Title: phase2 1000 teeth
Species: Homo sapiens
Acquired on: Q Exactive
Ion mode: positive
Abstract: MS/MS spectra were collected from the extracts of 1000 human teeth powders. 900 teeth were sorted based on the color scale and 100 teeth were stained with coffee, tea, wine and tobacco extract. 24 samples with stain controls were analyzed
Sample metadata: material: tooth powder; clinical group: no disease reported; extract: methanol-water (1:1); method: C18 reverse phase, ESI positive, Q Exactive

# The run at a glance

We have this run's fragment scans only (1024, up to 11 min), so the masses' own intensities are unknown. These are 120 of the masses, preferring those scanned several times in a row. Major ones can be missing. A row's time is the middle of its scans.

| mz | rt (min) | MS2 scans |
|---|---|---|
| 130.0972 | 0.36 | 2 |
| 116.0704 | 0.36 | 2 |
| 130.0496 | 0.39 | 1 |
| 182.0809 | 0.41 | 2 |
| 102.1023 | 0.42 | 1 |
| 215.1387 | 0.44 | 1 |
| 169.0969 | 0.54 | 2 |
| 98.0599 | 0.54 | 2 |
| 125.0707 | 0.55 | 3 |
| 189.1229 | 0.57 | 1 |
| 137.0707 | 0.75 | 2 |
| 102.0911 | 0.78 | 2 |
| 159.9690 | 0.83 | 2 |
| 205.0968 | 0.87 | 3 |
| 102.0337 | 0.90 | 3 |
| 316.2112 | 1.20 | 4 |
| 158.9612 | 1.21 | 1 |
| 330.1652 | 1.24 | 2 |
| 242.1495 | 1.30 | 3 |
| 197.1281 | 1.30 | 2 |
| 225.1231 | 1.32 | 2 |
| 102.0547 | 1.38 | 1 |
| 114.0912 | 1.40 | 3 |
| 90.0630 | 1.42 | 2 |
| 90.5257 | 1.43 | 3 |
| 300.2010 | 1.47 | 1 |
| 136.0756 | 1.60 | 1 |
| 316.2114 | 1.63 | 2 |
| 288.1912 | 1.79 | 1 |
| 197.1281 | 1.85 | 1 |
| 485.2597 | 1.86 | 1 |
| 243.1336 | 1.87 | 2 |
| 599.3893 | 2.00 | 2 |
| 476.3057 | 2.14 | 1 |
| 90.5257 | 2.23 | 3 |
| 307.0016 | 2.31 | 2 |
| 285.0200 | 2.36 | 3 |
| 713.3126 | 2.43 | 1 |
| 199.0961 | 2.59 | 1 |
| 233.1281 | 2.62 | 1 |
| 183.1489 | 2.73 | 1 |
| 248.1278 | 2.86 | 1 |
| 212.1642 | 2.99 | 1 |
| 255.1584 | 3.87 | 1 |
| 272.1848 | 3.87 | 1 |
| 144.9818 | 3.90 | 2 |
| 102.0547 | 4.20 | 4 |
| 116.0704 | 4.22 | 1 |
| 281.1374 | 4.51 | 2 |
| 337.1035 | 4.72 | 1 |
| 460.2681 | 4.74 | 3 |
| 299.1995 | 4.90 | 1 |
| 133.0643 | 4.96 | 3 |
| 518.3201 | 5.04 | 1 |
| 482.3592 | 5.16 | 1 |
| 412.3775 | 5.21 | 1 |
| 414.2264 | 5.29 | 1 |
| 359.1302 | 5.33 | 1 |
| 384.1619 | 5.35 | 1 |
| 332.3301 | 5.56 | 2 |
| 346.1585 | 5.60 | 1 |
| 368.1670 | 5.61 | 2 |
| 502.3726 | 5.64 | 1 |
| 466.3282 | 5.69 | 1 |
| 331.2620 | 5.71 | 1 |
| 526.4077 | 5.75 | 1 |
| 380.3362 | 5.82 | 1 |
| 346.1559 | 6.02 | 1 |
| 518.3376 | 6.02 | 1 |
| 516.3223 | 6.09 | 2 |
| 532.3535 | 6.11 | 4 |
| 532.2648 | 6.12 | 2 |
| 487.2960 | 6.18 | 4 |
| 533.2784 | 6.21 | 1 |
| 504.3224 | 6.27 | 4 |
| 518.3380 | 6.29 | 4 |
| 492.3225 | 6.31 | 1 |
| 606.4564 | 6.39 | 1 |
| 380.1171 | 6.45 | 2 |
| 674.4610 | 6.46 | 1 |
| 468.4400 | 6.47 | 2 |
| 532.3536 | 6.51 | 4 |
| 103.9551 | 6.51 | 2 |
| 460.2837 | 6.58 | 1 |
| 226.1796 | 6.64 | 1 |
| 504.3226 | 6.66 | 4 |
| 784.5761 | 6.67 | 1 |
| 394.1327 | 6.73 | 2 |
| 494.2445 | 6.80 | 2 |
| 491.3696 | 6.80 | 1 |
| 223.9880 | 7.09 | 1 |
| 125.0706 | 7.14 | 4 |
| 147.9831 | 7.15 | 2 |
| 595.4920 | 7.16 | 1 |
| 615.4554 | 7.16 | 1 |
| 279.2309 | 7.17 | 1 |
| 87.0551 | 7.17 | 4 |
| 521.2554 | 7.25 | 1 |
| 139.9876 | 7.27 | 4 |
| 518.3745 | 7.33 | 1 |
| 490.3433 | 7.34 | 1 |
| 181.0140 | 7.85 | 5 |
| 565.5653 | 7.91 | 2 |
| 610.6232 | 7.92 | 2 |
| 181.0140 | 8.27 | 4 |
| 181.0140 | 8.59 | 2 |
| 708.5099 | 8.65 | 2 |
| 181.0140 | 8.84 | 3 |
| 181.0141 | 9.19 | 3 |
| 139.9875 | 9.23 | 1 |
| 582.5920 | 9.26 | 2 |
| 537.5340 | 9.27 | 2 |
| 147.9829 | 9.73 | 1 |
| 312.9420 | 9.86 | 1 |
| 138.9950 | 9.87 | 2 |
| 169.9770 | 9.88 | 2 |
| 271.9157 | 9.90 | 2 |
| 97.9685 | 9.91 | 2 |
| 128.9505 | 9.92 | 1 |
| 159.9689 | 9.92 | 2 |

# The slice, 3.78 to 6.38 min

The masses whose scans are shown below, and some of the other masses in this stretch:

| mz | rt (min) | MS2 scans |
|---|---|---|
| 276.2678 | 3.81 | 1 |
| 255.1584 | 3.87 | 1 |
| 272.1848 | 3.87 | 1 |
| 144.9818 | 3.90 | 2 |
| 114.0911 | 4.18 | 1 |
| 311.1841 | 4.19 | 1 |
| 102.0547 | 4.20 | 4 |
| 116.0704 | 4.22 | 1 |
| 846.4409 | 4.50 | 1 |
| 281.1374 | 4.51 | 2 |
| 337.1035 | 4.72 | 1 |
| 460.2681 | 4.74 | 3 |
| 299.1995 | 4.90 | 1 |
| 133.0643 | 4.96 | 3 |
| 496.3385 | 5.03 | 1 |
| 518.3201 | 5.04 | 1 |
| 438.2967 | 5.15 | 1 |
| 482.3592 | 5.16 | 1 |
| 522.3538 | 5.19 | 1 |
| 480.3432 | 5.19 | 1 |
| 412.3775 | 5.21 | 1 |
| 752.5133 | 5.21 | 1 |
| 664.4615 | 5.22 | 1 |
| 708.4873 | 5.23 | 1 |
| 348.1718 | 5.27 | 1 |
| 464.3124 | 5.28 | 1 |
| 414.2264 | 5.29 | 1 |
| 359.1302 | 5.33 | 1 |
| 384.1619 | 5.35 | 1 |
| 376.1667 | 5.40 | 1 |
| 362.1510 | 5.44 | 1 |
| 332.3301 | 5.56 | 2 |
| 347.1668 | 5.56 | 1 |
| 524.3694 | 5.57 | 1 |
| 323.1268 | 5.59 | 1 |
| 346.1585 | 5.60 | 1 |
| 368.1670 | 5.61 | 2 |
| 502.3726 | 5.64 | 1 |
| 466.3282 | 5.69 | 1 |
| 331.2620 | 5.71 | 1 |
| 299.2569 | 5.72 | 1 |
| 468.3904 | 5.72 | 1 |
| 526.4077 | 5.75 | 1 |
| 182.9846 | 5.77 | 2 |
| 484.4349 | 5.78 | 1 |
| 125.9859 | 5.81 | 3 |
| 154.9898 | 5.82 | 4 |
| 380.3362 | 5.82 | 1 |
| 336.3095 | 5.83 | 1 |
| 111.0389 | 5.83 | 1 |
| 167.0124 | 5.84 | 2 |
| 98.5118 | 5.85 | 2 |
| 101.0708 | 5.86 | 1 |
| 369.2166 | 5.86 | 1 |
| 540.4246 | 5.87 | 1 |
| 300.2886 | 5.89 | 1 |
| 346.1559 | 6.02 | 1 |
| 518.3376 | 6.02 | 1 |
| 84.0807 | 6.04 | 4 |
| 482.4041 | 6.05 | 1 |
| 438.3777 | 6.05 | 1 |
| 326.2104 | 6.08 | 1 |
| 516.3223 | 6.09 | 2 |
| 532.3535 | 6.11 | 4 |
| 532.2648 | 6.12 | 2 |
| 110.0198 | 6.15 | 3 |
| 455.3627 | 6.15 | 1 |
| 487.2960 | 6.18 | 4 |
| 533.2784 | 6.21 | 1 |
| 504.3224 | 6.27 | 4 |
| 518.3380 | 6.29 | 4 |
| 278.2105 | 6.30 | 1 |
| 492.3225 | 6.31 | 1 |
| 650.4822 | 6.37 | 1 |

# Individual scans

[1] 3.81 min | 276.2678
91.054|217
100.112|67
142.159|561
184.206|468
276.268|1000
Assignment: Composition C19H34N+; not identified further. Likely class: Benzene and substituted derivatives.
Assigned peaks:
91.054 C7H7+
100.112 C6H14N+
142.159 C9H20N+
184.206 C12H26N+ (C7H8 lost)
276.268 C19H34N+ (precursor)

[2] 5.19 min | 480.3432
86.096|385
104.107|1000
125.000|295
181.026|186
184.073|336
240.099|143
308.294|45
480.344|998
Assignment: Composition C24H51NO6P+; not identified further. Likely class: Glycerophospholipids.
Assigned peaks:
86.096 C5H12N+
104.107 C5H14NO+
125.000 C2H6O4P+
181.026 C5H10O5P+
184.073 C5H15NO4P+
240.099 C8H19NO5P+
308.294 C20H38NO+
480.344 C24H51NO6P+ (precursor)

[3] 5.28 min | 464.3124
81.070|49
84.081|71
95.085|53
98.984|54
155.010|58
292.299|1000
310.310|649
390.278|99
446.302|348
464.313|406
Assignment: Likely formula C23H46NO6P ([M+H]+, ion C23H47NO6P+). Likely class: Glycerophospholipids.
Structure candidates for C23H46NO6P [M+H]+, most likely first:
CCCCCC=CCC=CCCCCCCCCNCCOP(=O)(O)OCC(O)CO (in silico), p=0.13
other, p=0.87
Assigned peaks:
81.070 C6H9+
84.081 C5H10N+
95.085 C7H11+
98.984 H4O4P+
155.010 C3H8O5P+
292.299 C20H38N+
310.310 C20H40NO+
390.278 C20H41NO4P+ (C3H6O2 lost)
446.302 C23H45NO5P+ (H2O lost)
464.313 C23H47NO6P+ (precursor)

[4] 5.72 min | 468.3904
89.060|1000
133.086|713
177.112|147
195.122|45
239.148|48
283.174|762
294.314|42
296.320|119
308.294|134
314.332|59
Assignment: Likely formula C24H50O7 ([M+NH4]+, ion C24H54NO7+). Likely class: Organooxygen compounds.
Structure candidates for C24H50O7 [M+NH4]+, most likely first:
Hexaethylene glycol monododecyl ether, CCCCCCCCCCCCOCCOCCOCCOCCOCCOCCO, p=0.14
CCCCCCCCCCC(C)OCCOCCOCCOCCOCCOCCO (in silico), p=0.10
CC(C)CC(C)CC(CC(C)C)OCCOCCOCCOCCOCCOCCO, p=0.05
other, p=0.71
Assigned peaks:
195.122 C8H19O5+
239.148 C10H23O6+
283.174 C12H27O7+

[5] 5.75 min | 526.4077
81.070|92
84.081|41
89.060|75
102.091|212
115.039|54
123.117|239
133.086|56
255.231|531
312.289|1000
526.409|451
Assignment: Formula candidates: C30H56NO6+ 0.84. If C30H56NO6+: peaks explained: 312.289 C19H38NO2+, 255.231 C16H31O2+, 123.117 C9H15+, 115.039 C5H7O3+, 81.070 C6H9+. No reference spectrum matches.

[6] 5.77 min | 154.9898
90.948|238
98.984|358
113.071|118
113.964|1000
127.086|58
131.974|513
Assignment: Reads as inorganic or metal-containing ion.

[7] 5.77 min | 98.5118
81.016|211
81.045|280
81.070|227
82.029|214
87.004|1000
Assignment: No confident formula. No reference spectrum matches.

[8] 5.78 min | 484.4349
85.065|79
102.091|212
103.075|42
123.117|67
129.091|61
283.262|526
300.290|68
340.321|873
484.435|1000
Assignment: Composition C29H58NO4+; not identified further.
Assigned peaks:
85.065 C5H9O+
102.091 C5H12NO+
103.075 C5H11O2+
123.117 C9H15+
129.091 C7H13O2+
283.262 C18H35O2+
300.290 C18H38NO2+
340.321 C21H42NO2+
484.435 C29H58NO4+ (precursor)

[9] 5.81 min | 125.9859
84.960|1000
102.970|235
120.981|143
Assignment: Probably not a sample metabolite as such: calcium adduct ion, CaC3H4NO2+.

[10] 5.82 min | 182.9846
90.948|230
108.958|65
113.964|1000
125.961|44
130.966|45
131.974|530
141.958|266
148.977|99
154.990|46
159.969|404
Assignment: Probably not a sample metabolite as such: iron adduct ion, FeC5H7N2O2+.

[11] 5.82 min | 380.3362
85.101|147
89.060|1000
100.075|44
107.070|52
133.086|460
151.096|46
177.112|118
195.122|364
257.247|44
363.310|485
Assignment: [M+NH4]+ of C20H42O5; probably 3,6,9,12-Tetraoxatetracosan-1-ol, CCCCCCCCCCCCOCCOCCOCCOCCO or a near isomer. Likely class: Organooxygen compounds.
Assigned peaks:
85.101 C6H13+
107.070 C4H11O3+
151.096 C6H15O4+
195.122 C8H19O5+
363.310 C20H43O5+ (NH3 lost)

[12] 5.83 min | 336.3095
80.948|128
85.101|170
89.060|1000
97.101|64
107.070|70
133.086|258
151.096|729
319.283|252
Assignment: [M+NH4]+ of C18H38O4; probably Triethylene Glycol Monododecyl Ether, CCCCCCCCCCCCOCCOCCOCCO or a near isomer.
Assigned peaks:
85.101 C6H13+
97.101 C7H13+
107.070 C4H11O3+
151.096 C6H15O4+
319.283 C18H39O4+ (NH3 lost)

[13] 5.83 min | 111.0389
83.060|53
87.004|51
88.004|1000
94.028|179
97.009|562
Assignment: No confident formula. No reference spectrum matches.

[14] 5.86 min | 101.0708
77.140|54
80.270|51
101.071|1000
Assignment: Composition C4H9N2O+; not identified further. A better scan would help confirm this.

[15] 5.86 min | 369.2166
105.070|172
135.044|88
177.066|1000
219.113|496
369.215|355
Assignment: Likely formula C22H28N2O3 ([M+H]+, ion C22H29N2O3+).
Assigned peaks:
105.070 C8H9+
135.044 C8H7O2+
177.066 C9H9N2O2+
219.113 C12H15N2O2+
369.215 C22H29N2O3+ (precursor)

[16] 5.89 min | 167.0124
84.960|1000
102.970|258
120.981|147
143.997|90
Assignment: Reads as inorganic or metal-containing ion.

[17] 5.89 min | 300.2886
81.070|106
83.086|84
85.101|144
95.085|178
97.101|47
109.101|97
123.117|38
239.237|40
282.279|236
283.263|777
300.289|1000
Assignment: [M+H]+ of C18H37NO2; probably Palmitoylethanolamide, CCCCCCCCCCCCCCCC(=O)NCCO or a near isomer. Likely class: Organonitrogen compounds.
Assigned peaks:
81.070 C6H9+
83.086 C6H11+
85.101 C6H13+
95.085 C7H11+
97.101 C7H13+
109.101 C8H13+
123.117 C9H15+
239.237 C16H31O+ (C2H7NO lost)
282.279 C18H36NO+ (H2O lost)
283.263 C18H35O2+ (NH3 lost)
300.289 C18H38NO2+ (precursor)

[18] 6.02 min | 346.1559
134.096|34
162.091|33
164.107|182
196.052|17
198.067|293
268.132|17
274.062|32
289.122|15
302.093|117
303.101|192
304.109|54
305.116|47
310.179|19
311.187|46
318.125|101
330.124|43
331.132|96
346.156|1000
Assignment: Likely formula C20H24ClNO2 ([M+H]+, ion C20H25ClNO2+).
Structure candidates for C20H24ClNO2 [M+H]+, most likely first:
CC1=CC(=O)C(C(C)C)=CC1=Nc1cc(C(C)C)c(O)c(Cl)c1C (in silico), p=0.11
other, p=0.89
Assigned peaks:
134.096 C9H12N+
162.091 C10H12NO+
164.107 C10H14NO+
196.052 C10H11ClNO+
198.067 C10H13ClNO+
268.132 C17H18NO2+ (C3H7Cl lost)
274.062 C15H13ClNO2+ (C5H12 lost)
302.093 C17H17ClNO2+ (C3H8 lost)
303.101 C17H18ClNO2+•
304.109 C17H19ClNO2+ (C3H6 lost)
305.116 C17H20ClNO2+•
310.179 C20H24NO2+ (HCl lost)
311.187 C20H25NO2+•
318.125 C18H21ClNO2+ (C2H4 lost)
330.124 C19H21ClNO2+ (CH4 lost)
331.132 C19H22ClNO2+•
346.156 C20H25ClNO2+ (precursor)

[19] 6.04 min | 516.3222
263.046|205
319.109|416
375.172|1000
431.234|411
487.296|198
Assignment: Ion formula probably C32H42N3O3+. A better scan would help confirm this.

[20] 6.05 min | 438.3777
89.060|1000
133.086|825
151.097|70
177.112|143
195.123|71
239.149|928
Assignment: Likely formula C23H48O6 ([M+NH4]+, ion C23H52NO6+). Likely class: Organooxygen compounds.
Structure candidates for C23H48O6 [M+NH4]+, most likely first:
2-[2-[2-[2-(2-tridecoxyethoxy)ethoxy]ethoxy]ethoxy]ethanol, CCCCCCCCCCCCCOCCOCCOCCOCCOCCO, p=0.20
CCCCCCCCCCCC(C)OCCOCCOCCOCCOCCO (in silico), p=0.11
other, p=0.69
Assigned peaks:
151.097 C6H15O4+
195.123 C8H19O5+
239.149 C10H23O6+

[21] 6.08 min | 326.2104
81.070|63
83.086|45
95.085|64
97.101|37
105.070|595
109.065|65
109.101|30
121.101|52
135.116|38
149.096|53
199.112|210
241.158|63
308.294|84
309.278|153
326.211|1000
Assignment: Ion formula probably C21H28NO2+.
Assigned peaks:
81.070 C6H9+
83.086 C6H11+
95.085 C7H11+
97.101 C7H13+
105.070 C8H9+
109.065 C7H9O+
109.101 C8H13+
121.101 C9H13+
135.116 C10H15+
149.096 C10H13O+
199.112 C14H15O+
241.158 C17H21O+ (C4H7NO lost)
326.211 C21H28NO2+ (precursor)

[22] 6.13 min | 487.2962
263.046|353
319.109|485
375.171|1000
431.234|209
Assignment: [M+H]+ of C29H43O4P; best candidate, uncertain: CC(C)(C)c1cc2c(c(C(C)(C)C)c1)OP(=O)(O)Oc1c(cc(C(C)(C)C)cc1C(C)(C)C)C2. Likely class: Organic phosphoric acids and derivatives.
Structure candidates for C29H43O4P [M+H]+, most likely first:
CC(C)(C)c1cc2c(c(C(C)(C)C)c1)OP(=O)(O)Oc1c(cc(C(C)(C)C)cc1C(C)(C)C)C2, p=0.54
CC(C)(C)c1ccc2c(C(C)(C)C)c1Cc1c(C(C)(C)C)ccc(c1C(C)(C)C)OP(=O)(O)O2, p=0.04
COP1(=O)Oc2c(cc(C(C)(C)C)cc2C(C)(C)C)-c2cc(C(C)(C)C)cc(C(C)(C)C)c2O1, p=0.04
CC(C)(C)c1cc2c(c(C(C)(C)C)c1)Cc1c(cc(C(C)(C)C)cc1C(C)(C)C)OP(=O)(O)O2, p=0.04
other, p=0.34
Assigned peaks:
263.046 C13H12O4P+
319.109 C17H20O4P+
375.171 C21H28O4P+
431.234 C25H36O4P+ (C4H8 lost)

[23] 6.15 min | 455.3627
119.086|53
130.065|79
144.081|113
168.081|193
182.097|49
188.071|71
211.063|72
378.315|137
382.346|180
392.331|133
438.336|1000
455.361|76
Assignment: Likely formula C29H46N2O2 ([M+H]+, ion C29H47N2O2+).
Structure candidates for C29H46N2O2 [M+H]+, most likely first:
CCCCCCCCCCCCCCCCCC1NC(C(=O)O)Cc2c1[nH]c1ccccc21 (in silico), p=0.20
other, p=0.80
Assigned peaks:
119.086 C9H11+
130.065 C9H8N+
144.081 C10H10N+
168.081 C12H10N+
182.097 C13H12N+
188.071 C11H10NO2+
378.315 C27H40N+ (C2H7NO2 lost)
382.346 C27H44N+ (C2H3NO2 lost)
392.331 C28H42N+ (CH5NO2 lost)
438.336 C29H44NO2+ (NH3 lost)
455.361 C29H47N2O2+ (precursor)

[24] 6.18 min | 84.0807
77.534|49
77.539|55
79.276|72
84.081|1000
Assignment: Composition C5H10N+; not identified further. A better scan would help confirm this.

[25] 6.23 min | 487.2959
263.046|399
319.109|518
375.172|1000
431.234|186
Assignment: [M+H]+ of C29H43O4P; best candidate, uncertain: CC(C)(C)c1cc2c(c(C(C)(C)C)c1)OP(=O)(O)Oc1c(cc(C(C)(C)C)cc1C(C)(C)C)C2. Likely class: Organic phosphoric acids and derivatives.
Structure candidates for C29H43O4P [M+H]+, most likely first:
CC(C)(C)c1cc2c(c(C(C)(C)C)c1)OP(=O)(O)Oc1c(cc(C(C)(C)C)cc1C(C)(C)C)C2, p=0.54
CC(C)(C)c1ccc2c(C(C)(C)C)c1Cc1c(C(C)(C)C)ccc(c1C(C)(C)C)OP(=O)(O)O2, p=0.04
COP1(=O)Oc2c(cc(C(C)(C)C)cc2C(C)(C)C)-c2cc(C(C)(C)C)cc(C(C)(C)C)c2O1, p=0.04
CC(C)(C)c1cc2c(c(C(C)(C)C)c1)Cc1c(cc(C(C)(C)C)cc1C(C)(C)C)OP(=O)(O)O2, p=0.04
other, p=0.34
Assigned peaks:
263.046 C13H12O4P+
319.109 C17H20O4P+
375.172 C21H28O4P+
431.234 C25H36O4P+ (C4H8 lost)

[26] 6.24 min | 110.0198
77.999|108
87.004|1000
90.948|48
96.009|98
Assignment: Reads as inorganic or metal-containing ion.

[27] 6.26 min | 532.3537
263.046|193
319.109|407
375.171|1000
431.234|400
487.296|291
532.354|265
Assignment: Neutral losses: C2H7N to 487.296. Formula candidates: C31H51NO4P+ 0.39. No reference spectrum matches.

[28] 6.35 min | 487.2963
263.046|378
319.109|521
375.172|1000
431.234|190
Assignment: [M+H]+ of C29H43O4P; best candidate, uncertain: CC(C)(C)c1cc2c(c(C(C)(C)C)c1)OP(=O)(O)Oc1c(cc(C(C)(C)C)cc1C(C)(C)C)C2. Likely class: Organic phosphoric acids and derivatives.
Structure candidates for C29H43O4P [M+H]+, most likely first:
CC(C)(C)c1cc2c(c(C(C)(C)C)c1)OP(=O)(O)Oc1c(cc(C(C)(C)C)cc1C(C)(C)C)C2, p=0.54
CC(C)(C)c1ccc2c(C(C)(C)C)c1Cc1c(C(C)(C)C)ccc(c1C(C)(C)C)OP(=O)(O)O2, p=0.04
COP1(=O)Oc2c(cc(C(C)(C)C)cc2C(C)(C)C)-c2cc(C(C)(C)C)cc(C(C)(C)C)c2O1, p=0.04
CC(C)(C)c1cc2c(c(C(C)(C)C)c1)Cc1c(cc(C(C)(C)C)cc1C(C)(C)C)OP(=O)(O)O2, p=0.04
other, p=0.34
Assigned peaks:
263.046 C13H12O4P+
319.109 C17H20O4P+
375.172 C21H28O4P+
431.234 C25H36O4P+ (C4H8 lost)

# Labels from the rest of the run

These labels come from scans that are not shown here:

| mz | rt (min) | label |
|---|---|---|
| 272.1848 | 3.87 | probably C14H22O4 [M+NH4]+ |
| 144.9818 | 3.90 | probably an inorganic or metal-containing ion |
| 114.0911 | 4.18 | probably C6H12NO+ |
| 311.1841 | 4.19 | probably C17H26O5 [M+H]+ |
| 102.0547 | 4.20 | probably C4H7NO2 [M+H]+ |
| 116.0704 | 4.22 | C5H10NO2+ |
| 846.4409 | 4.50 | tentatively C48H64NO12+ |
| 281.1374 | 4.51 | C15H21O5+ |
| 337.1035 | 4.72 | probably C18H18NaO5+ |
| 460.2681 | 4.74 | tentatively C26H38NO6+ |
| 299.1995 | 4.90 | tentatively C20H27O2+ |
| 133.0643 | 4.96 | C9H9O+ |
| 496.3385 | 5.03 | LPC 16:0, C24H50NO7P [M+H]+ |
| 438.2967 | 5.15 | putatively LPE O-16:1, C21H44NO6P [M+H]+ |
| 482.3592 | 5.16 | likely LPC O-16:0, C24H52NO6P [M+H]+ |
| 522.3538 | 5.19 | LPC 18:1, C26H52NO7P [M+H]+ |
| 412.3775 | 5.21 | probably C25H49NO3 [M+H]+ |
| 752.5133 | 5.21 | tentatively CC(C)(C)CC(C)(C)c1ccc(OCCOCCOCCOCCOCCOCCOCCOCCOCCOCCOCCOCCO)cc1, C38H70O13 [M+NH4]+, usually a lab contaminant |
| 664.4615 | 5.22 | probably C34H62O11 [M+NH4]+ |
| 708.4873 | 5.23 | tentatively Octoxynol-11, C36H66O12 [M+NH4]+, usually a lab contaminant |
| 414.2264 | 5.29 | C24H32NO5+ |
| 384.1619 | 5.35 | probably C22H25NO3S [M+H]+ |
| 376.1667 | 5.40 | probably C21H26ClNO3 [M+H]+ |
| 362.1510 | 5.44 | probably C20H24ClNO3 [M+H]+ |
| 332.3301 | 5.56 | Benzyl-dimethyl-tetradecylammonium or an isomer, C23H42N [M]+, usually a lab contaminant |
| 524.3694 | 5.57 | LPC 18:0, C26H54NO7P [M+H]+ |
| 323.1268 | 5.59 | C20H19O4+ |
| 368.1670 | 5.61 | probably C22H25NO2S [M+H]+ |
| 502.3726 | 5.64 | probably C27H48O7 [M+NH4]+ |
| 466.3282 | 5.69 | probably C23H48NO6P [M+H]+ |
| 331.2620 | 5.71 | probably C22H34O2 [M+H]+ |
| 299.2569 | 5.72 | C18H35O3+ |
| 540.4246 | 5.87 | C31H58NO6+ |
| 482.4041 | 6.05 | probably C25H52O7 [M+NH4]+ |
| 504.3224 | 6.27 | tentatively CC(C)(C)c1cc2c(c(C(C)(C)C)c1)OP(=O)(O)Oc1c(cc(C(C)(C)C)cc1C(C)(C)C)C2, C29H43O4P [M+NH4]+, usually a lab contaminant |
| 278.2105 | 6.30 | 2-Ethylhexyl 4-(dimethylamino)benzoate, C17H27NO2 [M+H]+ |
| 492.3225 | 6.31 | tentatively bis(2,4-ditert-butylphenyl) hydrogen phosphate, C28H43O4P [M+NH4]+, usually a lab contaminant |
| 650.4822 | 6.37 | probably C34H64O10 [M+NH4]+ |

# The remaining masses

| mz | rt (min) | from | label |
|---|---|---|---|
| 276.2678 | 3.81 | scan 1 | C19H34N+ |
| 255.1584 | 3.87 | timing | probably [M+H]+ of the molecule that gives 272.1848 (C14H22O4) |
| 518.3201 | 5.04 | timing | probably [M+Na]+ of the molecule that gives 496.3385 (LPC 16:0) |
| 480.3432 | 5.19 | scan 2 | C24H51NO6P+ |
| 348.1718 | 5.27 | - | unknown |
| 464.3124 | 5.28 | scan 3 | probably C23H46NO6P [M+H]+ |
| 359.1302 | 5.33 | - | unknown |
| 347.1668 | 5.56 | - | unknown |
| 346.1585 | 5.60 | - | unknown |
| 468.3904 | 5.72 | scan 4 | probably C24H50O7 [M+NH4]+ |
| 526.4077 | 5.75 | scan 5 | unknown |
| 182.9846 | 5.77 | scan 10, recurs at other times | probably an iron adduct ion (perhaps background, or a peak's tail) |
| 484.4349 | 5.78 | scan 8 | C29H58NO4+ |
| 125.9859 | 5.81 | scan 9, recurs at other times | probably a calcium adduct ion (perhaps background, or a peak's tail) |
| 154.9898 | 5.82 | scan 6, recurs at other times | probably an inorganic or metal-containing ion (perhaps background, or a peak's tail) |
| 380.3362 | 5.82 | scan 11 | likely 3,6,9,12-Tetraoxatetracosan-1-ol or an isomer, C20H42O5 [M+NH4]+, usually a lab contaminant |
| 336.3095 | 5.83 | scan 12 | likely Triethylene Glycol Monododecyl Ether or an isomer, C18H38O4 [M+NH4]+, usually a lab contaminant |
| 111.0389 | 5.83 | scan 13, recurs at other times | unknown (perhaps background, or a peak's tail) |
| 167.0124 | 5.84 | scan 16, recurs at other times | probably an inorganic or metal-containing ion (perhaps background, or a peak's tail) |
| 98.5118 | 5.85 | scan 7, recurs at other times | unknown (perhaps background, or a peak's tail) |
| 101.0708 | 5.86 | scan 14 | probably C4H9N2O+ |
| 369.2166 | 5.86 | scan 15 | probably C22H28N2O3 [M+H]+ |
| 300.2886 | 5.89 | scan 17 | likely Palmitoylethanolamide or an isomer, C18H37NO2 [M+H]+ |
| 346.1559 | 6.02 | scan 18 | probably C20H24ClNO2 [M+H]+ |
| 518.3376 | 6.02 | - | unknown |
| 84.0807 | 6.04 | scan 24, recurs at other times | probably C5H10N+ (perhaps background, or a peak's tail) |
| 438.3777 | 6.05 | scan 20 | probably C23H48O6 [M+NH4]+ |
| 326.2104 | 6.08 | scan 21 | tentatively C21H28NO2+ |
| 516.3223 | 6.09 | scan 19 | tentatively C32H42N3O3+ |
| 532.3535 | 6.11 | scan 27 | unknown |
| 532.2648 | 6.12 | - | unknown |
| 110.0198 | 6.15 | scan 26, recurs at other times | probably an inorganic or metal-containing ion (perhaps background, or a peak's tail) |
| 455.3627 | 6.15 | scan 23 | probably C29H46N2O2 [M+H]+ |
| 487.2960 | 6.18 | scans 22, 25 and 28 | tentatively CC(C)(C)c1cc2c(c(C(C)(C)C)c1)OP(=O)(O)Oc1c(cc(C(C)(C)C)cc1C(C)(C)C)C2, C29H43O4P [M+H]+, usually a lab contaminant |
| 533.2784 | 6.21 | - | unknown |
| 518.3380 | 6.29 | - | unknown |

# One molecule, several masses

- At 3.87 min, 2 masses probably come from one molecule, C14H22O4: 272.1848 [M+NH4]+ and 255.1584 [M+H]+.
- At 5.03 min, 2 masses probably come from one molecule, LPC 16:0 (C24H50NO7P): 496.3385 [M+H]+ and 518.3201 [M+Na]+.